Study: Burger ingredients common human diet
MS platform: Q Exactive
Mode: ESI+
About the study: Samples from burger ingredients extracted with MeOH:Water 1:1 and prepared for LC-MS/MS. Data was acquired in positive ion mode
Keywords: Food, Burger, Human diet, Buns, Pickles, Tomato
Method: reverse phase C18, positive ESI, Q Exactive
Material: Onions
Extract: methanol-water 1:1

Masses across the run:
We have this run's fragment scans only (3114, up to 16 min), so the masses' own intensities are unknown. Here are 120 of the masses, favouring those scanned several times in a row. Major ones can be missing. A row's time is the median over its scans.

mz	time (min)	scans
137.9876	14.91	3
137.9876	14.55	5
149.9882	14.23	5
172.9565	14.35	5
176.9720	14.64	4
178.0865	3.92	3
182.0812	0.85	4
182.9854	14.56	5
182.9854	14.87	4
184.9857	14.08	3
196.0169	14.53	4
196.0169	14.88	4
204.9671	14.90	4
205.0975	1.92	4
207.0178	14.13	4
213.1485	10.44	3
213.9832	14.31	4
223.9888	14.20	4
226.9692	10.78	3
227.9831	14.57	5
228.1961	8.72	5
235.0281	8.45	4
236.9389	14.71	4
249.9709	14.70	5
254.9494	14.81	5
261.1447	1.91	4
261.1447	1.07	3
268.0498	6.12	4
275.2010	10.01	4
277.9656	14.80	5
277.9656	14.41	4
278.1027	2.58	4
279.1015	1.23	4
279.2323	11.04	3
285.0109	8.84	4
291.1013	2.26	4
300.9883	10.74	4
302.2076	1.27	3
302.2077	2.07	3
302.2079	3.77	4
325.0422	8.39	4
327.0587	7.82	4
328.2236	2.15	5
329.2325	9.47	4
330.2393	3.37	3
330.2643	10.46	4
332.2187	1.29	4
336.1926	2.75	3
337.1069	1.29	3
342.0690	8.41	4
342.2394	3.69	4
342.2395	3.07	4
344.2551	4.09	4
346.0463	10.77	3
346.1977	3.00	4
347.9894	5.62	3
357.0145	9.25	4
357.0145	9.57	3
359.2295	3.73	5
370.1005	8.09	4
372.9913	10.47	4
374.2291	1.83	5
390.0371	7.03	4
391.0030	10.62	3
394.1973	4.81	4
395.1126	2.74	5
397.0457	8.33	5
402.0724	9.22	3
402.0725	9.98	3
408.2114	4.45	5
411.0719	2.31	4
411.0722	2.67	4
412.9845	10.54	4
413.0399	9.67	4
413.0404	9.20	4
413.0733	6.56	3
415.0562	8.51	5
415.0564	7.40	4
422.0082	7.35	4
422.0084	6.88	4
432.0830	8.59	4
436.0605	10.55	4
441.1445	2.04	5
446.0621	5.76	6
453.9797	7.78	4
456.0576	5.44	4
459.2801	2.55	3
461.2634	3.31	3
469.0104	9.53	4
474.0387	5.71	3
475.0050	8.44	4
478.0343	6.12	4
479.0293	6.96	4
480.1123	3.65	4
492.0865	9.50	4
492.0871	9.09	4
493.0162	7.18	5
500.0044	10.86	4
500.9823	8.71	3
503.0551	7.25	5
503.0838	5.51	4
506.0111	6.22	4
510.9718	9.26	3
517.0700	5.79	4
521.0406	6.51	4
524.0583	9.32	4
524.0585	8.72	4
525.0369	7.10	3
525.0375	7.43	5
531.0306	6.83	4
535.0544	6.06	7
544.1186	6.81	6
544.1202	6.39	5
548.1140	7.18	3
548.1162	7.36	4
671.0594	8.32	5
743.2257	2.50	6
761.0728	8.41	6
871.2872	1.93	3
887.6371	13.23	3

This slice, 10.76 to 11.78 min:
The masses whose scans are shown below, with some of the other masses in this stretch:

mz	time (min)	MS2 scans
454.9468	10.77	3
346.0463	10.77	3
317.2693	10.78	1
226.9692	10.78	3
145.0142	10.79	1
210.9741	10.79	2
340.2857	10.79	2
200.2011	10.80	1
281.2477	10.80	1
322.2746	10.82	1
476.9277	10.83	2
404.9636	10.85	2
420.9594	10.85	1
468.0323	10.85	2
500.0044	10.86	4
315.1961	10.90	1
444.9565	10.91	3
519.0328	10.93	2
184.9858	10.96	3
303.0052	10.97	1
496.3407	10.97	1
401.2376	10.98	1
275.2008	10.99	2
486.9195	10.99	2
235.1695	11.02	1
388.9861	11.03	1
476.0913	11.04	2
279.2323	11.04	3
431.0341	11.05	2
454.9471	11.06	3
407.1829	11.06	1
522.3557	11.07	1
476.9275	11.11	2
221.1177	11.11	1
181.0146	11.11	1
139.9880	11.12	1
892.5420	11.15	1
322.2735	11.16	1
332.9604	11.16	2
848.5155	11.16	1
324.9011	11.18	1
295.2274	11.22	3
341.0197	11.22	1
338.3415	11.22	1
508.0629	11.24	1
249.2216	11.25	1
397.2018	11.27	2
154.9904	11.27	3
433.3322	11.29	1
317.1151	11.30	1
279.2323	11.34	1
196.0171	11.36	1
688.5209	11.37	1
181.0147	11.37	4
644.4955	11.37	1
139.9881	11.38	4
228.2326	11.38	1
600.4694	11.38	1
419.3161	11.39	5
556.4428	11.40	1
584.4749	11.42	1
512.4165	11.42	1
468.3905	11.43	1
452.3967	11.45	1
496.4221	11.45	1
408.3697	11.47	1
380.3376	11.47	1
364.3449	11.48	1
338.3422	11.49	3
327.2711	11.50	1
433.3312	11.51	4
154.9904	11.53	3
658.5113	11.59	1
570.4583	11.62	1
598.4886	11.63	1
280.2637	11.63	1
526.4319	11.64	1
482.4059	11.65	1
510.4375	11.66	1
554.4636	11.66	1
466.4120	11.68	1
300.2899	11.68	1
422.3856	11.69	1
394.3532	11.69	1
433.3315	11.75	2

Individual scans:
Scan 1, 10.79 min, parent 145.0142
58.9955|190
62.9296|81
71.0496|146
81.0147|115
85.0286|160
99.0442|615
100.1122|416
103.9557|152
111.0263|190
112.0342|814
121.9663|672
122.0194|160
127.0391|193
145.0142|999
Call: Tentative composition C6H9S2+. This spectrum alone may not be enough to confirm it. Much of the strong signal is not assigned to this ion.

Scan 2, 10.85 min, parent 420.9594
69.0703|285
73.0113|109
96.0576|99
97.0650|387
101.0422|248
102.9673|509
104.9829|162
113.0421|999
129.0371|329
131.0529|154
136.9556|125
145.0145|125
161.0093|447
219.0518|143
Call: Fragments with one fitting formula: 97.0650 C6H9O+, 69.0703 C5H9+. Formula: undetermined. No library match.

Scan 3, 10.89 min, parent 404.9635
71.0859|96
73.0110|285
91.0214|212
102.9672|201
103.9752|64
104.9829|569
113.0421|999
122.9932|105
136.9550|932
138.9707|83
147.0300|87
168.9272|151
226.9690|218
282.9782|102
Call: Fragments with one fitting formula: 71.0859 C5H11+. Formula: undetermined. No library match.

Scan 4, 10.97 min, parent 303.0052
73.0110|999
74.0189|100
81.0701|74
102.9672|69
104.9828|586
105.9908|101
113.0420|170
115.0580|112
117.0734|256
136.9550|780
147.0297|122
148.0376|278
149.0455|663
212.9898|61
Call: Fragments with one fitting formula: 81.0701 C6H9+. Formula: undetermined. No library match.

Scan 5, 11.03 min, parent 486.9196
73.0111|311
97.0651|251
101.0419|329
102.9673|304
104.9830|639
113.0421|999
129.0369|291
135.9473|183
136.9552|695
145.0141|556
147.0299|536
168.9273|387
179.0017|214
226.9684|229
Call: Fragments with one fitting formula: 97.0651 C6H9O+. Formula: undetermined. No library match.

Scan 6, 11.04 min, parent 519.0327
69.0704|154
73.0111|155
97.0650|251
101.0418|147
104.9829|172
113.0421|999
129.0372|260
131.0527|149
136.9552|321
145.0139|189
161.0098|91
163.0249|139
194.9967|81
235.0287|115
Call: Fragments with one fitting formula: 145.0139 C5H5O5+, 97.0650 C6H9O+, 69.0704 C5H9+. Formula: undetermined. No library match.

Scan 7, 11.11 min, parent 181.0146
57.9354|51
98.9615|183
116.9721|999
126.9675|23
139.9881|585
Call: Reads as inorganic or metal-containing ion.

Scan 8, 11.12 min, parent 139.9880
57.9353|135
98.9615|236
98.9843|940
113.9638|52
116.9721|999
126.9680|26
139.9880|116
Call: Reads as inorganic or metal-containing ion.

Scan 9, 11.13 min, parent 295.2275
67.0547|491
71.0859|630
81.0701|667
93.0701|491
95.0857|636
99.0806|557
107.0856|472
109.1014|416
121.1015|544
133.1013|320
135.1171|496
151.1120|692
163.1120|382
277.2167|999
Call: Likely formula C18H30O3 ([M+H]+, ion C18H31O3+).
Peak assignments: 67.0547 C5H7+ | 71.0859 C5H11+ | 81.0701 C6H9+ | 93.0701 C7H9+ | 95.0857 C7H11+ | 99.0806 C6H11O+ (loss of C12H20O2) | 107.0856 C8H11+ (loss of C10H20O3) | 109.1014 C8H13+ (loss of C10H18O3) | 121.1015 C9H13+ (loss of C9H18O3) | 133.1013 C10H13+ (loss of C8H18O3) | 135.1171 C10H15+ (loss of C8H16O3) | 151.1120 C10H15O+ (loss of C8H16O2) | 163.1120 C11H15O+ (loss of C7H16O2) | 277.2167 C18H29O2+ (loss of H2O)

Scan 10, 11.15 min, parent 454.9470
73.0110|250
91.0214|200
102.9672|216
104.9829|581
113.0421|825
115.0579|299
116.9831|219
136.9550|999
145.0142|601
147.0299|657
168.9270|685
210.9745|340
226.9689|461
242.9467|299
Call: Formula: undetermined. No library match.

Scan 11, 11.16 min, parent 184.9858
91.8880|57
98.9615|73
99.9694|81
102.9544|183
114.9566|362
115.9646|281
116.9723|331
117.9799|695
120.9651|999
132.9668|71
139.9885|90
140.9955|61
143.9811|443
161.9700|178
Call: Reads as inorganic or metal-containing ion.

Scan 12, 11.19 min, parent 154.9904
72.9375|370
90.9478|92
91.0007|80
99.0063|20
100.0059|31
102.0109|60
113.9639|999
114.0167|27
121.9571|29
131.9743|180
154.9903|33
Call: Reads as inorganic or metal-containing ion.

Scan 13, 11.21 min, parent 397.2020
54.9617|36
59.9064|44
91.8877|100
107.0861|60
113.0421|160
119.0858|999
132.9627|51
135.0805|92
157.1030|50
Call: Tentative composition C24H29O5+. A better scan would help confirm this.
Peak assignments: 107.0861 C8H11+ | 119.0858 C9H11+ | 135.0805 C9H11O+

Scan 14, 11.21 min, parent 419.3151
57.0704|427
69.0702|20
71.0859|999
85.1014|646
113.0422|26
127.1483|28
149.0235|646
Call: Tentative formulas, best first: C26H43O4+ 0.57. Assuming C26H43O4+: fragment formulas: 149.0235 C8H5O3+, 85.1014 C6H13+, 71.0859 C5H11+, 57.0704 C4H9+. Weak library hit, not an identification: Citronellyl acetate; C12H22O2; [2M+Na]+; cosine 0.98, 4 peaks. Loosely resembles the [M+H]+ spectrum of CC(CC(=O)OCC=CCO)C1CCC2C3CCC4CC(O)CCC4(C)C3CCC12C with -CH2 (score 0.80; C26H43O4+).

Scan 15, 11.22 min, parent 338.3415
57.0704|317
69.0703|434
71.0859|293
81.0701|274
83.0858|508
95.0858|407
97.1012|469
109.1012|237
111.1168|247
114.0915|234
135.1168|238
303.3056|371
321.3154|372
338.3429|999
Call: Likely formula C22H43NO ([M+H]+, ion C22H44NO+).
Peak assignments: 57.0704 C4H9+ | 69.0703 C5H9+ | 71.0859 C5H11+ | 81.0701 C6H9+ | 83.0858 C6H11+ | 95.0858 C7H11+ | 97.1012 C7H13+ | 109.1012 C8H13+ | 111.1168 C8H15+ | 114.0915 C6H12NO+ | 135.1168 C10H15+ | 303.3056 C22H39+ (loss of H2O + NH3) | 321.3154 C22H41O+ (loss of NH3) | 338.3429 C22H44NO+ precursor

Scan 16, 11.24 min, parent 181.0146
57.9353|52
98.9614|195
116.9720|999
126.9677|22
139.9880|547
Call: Reads as inorganic or metal-containing ion.

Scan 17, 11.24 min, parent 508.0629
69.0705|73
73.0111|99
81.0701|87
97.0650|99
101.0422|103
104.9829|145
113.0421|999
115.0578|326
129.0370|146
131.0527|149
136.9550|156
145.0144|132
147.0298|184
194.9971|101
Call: Fragments with one fitting formula: 97.0650 C6H9O+, 81.0701 C6H9+, 69.0705 C5H9+. Formula: undetermined. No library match.

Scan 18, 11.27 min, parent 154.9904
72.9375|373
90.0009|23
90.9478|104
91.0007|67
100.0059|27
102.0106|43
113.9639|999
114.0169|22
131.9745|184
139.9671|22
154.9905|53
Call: Reads as inorganic or metal-containing ion.

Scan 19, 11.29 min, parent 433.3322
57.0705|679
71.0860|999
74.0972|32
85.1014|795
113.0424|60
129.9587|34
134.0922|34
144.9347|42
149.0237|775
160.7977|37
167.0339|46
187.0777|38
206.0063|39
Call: Likely formula C27H44O4 ([M+H]+, ion C27H45O4+).
Chance of each structure for C27H44O4 [M+H]+: CC(C)CCCCCCCOC(=O)c1ccccc1C(=O)OCCCCCCC(C)C 0.14 | 2-O-decyl 1-O-nonyl benzene-1,2-dicarboxylate, CCCCCCCCCCOC(=O)c1ccccc1C(=O)OCCCCCCCCC 0.09 | not listed 0.77
Peak assignments: 57.0705 C4H9+ | 71.0860 C5H11+ | 85.1014 C6H13+ | 149.0237 C8H5O3+ | 167.0339 C8H7O4+

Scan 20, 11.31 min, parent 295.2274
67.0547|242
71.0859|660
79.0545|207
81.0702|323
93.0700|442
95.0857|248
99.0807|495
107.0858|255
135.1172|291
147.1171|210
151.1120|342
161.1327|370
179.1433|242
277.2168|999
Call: Likely formula C18H30O3 ([M+H]+, ion C18H31O3+). Class: Fatty Acyls.
Peak assignments: 67.0547 C5H7+ | 71.0859 C5H11+ | 79.0545 C6H7+ | 81.0702 C6H9+ | 93.0700 C7H9+ | 95.0857 C7H11+ | 99.0807 C6H11O+ (loss of C12H20O2) | 107.0858 C8H11+ (loss of C10H20O3) | 135.1172 C10H15+ (loss of C8H16O3) | 147.1171 C11H15+ (loss of C7H16O3) | 151.1120 C10H15O+ (loss of C8H16O2) | 161.1327 C12H17+ (loss of C6H14O3) | 179.1433 C12H19O+ (loss of C6H12O2) | 277.2168 C18H29O2+ (loss of H2O)

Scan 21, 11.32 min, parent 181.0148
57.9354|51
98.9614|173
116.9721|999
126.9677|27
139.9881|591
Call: Reads as inorganic or metal-containing ion.

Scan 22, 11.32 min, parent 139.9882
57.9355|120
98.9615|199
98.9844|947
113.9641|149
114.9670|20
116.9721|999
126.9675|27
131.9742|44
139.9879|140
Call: Reads as inorganic or metal-containing ion.

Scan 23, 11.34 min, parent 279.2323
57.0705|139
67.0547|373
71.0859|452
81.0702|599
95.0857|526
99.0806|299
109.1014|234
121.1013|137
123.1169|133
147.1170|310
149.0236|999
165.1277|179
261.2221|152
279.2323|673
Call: The ion is C18H31O2+.
Peak assignments: 57.0705 C4H9+ | 67.0547 C5H7+ | 71.0859 C5H11+ | 81.0702 C6H9+ (loss of C12H22O2) | 95.0857 C7H11+ (loss of C11H20O2) | 99.0806 C6H11O+ (loss of C12H20O) | 109.1014 C8H13+ (loss of C10H18O2) | 121.1013 C9H13+ (loss of C9H18O2) | 123.1169 C9H15+ (loss of C9H16O2) | 147.1170 C11H15+ (loss of C7H16O2) | 165.1277 C11H17O+ (loss of C7H14O) | 261.2221 C18H29O+ (loss of H2O) | 279.2323 C18H31O2+ precursor

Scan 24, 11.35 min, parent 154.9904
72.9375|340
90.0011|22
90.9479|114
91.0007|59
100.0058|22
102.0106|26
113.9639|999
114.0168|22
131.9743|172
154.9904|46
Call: Reads as inorganic or metal-containing ion.

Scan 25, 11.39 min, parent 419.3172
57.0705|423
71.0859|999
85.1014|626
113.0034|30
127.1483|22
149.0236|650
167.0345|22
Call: Tentative formulas, best first: C26H43O4+ 0.58. Assuming C26H43O4+: peaks explained: 149.0236 C8H5O3+, 85.1014 C6H13+, 71.0859 C5H11+, 57.0705 C4H9+. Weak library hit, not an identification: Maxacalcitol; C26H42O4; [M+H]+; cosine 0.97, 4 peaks. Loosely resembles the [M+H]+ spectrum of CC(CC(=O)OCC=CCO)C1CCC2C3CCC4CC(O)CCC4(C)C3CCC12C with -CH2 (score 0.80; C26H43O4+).

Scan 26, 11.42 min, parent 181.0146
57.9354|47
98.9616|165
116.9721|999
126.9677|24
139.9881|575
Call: Reads as inorganic or metal-containing ion.

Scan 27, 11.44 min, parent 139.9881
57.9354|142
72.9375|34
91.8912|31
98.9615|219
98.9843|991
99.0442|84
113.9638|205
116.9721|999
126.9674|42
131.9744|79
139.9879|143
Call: Reads as inorganic or metal-containing ion. A better scan would help confirm this.

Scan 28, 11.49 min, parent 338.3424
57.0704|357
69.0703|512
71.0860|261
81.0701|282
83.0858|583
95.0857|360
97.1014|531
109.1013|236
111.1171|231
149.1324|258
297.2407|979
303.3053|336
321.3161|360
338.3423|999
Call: A weak lead: FA 22:1 amide, C22H43NO, [M+H]+.
Peak assignments: 57.0704 C4H9+ | 69.0703 C5H9+ | 71.0860 C5H11+ | 81.0701 C6H9+ | 83.0858 C6H11+ | 95.0857 C7H11+ | 97.1014 C7H13+ | 109.1013 C8H13+ | 111.1171 C8H15+ | 149.1324 C11H17+ | 303.3053 C22H39+ (loss of H2O + NH3) | 321.3161 C22H41O+ (loss of NH3) | 338.3423 C22H44NO+ precursor

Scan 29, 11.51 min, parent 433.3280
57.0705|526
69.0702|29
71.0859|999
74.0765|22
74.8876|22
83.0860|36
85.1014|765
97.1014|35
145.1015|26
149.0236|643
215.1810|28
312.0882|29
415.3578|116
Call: Fragments with one fitting formula: 85.1014 C6H13+, 71.0859 C5H11+, 57.0705 C4H9+. Formula: undetermined. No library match.

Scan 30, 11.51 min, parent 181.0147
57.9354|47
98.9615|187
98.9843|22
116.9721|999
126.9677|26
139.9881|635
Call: Reads as inorganic or metal-containing ion.

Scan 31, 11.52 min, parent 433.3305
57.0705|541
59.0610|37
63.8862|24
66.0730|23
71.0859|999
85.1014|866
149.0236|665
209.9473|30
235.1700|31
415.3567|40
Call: Likely formula C27H44O4 ([M+H]+, ion C27H45O4+). Class: Benzene and substituted derivatives.
Chance of each structure for C27H44O4 [M+H]+: CC(C)CCCCCCCOC(=O)c1ccccc1C(=O)OCCCCCCC(C)C 0.14 | 2-O-decyl 1-O-nonyl benzene-1,2-dicarboxylate, CCCCCCCCCCOC(=O)c1ccccc1C(=O)OCCCCCCCCC 0.09 | not listed 0.77
Peak assignments: 57.0705 C4H9+ | 71.0859 C5H11+ | 85.1014 C6H13+ | 149.0236 C8H5O3+

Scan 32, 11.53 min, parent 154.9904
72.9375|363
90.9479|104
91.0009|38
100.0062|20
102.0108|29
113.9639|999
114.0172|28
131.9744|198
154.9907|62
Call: Reads as inorganic or metal-containing ion.

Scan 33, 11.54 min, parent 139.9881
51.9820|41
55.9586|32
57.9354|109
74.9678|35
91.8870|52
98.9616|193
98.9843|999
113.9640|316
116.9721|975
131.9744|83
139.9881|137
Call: Reads as inorganic or metal-containing ion. A better scan would help confirm this.

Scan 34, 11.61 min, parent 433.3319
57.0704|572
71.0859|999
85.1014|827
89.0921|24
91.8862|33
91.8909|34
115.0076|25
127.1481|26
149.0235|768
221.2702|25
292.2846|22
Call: Likely formula C27H44O4 ([M+H]+, ion C27H45O4+).
Chance of each structure for C27H44O4 [M+H]+: CC(C)CCCCCCCOC(=O)c1ccccc1C(=O)OCCCCCCC(C)C 0.14 | 2-O-decyl 1-O-nonyl benzene-1,2-dicarboxylate, CCCCCCCCCCOC(=O)c1ccccc1C(=O)OCCCCCCCCC 0.09 | not listed 0.77
Peak assignments: 57.0704 C4H9+ | 71.0859 C5H11+ | 85.1014 C6H13+ | 149.0235 C8H5O3+

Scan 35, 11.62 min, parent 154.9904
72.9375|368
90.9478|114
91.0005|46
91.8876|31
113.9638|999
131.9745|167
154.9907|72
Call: Reads as inorganic or metal-containing ion.

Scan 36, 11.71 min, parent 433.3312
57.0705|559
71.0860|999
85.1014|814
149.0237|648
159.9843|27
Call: Likely formula C27H44O4 ([M+H]+, ion C27H45O4+). Class: Benzene and substituted derivatives.
Chance of each structure for C27H44O4 [M+H]+: CC(C)CCCCCCCOC(=O)c1ccccc1C(=O)OCCCCCCC(C)C 0.14 | 2-O-decyl 1-O-nonyl benzene-1,2-dicarboxylate, CCCCCCCCCCOC(=O)c1ccccc1C(=O)OCCCCCCCCC 0.09 | not listed 0.77
Peak assignments: 57.0705 C4H9+ | 71.0860 C5H11+ | 85.1014 C6H13+ | 149.0237 C8H5O3+

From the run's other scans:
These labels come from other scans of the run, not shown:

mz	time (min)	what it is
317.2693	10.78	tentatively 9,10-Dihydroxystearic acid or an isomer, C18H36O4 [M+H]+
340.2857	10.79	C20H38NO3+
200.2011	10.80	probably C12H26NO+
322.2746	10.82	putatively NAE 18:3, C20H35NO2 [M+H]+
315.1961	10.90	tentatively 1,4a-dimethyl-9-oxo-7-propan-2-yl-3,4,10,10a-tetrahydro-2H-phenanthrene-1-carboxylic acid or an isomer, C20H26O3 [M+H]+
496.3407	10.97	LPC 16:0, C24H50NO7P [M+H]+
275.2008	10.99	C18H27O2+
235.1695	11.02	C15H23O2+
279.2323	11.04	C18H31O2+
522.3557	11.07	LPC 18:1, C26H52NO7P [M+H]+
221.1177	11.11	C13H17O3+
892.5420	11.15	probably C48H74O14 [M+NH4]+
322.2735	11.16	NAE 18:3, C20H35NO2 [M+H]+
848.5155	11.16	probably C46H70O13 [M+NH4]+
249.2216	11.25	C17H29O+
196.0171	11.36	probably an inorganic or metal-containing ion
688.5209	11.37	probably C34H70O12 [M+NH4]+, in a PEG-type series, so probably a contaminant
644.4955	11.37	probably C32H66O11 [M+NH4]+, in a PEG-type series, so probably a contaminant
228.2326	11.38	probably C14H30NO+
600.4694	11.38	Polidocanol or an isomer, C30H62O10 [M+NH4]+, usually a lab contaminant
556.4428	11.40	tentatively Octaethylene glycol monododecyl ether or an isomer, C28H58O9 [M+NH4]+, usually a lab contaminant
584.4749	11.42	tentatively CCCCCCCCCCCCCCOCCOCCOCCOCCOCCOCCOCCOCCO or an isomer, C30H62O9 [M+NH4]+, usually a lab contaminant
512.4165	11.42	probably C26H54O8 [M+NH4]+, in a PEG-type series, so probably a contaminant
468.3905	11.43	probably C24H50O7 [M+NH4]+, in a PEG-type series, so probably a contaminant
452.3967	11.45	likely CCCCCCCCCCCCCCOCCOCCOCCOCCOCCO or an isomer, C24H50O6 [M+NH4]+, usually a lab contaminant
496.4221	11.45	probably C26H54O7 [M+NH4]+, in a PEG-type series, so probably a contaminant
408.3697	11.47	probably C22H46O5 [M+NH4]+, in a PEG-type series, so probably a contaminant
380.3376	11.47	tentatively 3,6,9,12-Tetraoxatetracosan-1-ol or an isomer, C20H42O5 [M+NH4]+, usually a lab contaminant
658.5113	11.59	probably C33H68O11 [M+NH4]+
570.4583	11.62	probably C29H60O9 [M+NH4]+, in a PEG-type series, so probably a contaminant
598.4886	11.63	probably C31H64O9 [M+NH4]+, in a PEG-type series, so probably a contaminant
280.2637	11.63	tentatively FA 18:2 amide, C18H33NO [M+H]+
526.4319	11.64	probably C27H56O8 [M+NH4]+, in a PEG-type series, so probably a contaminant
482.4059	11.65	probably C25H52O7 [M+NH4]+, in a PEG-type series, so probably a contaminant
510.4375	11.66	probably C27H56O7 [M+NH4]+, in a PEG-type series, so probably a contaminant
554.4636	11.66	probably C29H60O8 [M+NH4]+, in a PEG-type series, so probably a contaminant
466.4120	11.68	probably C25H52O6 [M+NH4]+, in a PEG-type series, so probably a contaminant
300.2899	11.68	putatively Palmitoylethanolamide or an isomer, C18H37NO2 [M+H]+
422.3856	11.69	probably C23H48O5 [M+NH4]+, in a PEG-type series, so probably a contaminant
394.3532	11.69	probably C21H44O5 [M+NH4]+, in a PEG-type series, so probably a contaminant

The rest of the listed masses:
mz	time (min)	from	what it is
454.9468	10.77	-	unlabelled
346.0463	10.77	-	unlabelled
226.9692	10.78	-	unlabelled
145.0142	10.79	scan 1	tentatively C6H9S2+ (the spectrum may be mixed)
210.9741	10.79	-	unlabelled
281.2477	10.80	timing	probably [M+H-2H2O]+ of the molecule that gives 317.2693 (tentatively 9,10-Dihydroxystearic acid or an isomer)
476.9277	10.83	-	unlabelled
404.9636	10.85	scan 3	unlabelled
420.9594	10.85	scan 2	unlabelled
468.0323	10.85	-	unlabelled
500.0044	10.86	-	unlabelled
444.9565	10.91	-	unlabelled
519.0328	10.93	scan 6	unlabelled
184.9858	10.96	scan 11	probably an inorganic or metal-containing ion
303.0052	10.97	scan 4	unlabelled
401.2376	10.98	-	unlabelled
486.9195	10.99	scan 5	unlabelled
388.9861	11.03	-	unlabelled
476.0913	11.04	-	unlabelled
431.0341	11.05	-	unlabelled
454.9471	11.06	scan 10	unlabelled
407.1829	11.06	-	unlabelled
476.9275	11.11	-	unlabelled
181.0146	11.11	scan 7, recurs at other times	probably an inorganic or metal-containing ion (perhaps background, or a peak's tail)
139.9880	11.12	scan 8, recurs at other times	probably an inorganic or metal-containing ion (perhaps background, or a peak's tail)
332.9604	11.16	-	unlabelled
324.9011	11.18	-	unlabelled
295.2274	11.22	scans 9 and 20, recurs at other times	probably C18H30O3 [M+H]+ (perhaps background, or a peak's tail)
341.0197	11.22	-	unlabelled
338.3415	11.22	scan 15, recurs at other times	probably C22H43NO [M+H]+ (perhaps background, or a peak's tail)
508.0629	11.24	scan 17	unlabelled
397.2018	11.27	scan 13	tentatively C24H29O5+
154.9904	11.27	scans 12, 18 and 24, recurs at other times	probably an inorganic or metal-containing ion (perhaps background, or a peak's tail)
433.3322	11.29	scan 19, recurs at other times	probably C27H44O4 [M+H]+ (perhaps background, or a peak's tail)
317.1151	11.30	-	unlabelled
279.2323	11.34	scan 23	C18H31O2+
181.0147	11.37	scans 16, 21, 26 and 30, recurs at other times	probably an inorganic or metal-containing ion (perhaps background, or a peak's tail)
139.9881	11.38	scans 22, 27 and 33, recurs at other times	probably an inorganic or metal-containing ion (perhaps background, or a peak's tail)
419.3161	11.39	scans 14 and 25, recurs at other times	unlabelled (perhaps background, or a peak's tail)
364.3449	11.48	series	likely a PEG-type polymer or detergent, in a series with steps of C2H4O
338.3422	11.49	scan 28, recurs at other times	tentatively FA 22:1 amide, C22H43NO [M+H]+, usually a lab contaminant (perhaps background, or a peak's tail)
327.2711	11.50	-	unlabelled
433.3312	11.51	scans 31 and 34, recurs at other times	probably C27H44O4 [M+H]+ (perhaps background, or a peak's tail)
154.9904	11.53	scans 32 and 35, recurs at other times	probably an inorganic or metal-containing ion (perhaps background, or a peak's tail)
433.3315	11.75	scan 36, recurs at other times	probably C27H44O4 [M+H]+ (perhaps background, or a peak's tail)

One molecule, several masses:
- At 10.78 min, 2 masses probably come from one molecule, tentatively 9,10-Dihydroxystearic acid or an isomer (C18H36O4): 317.2693 [M+H]+ and 281.2477 [M+H-2H2O]+.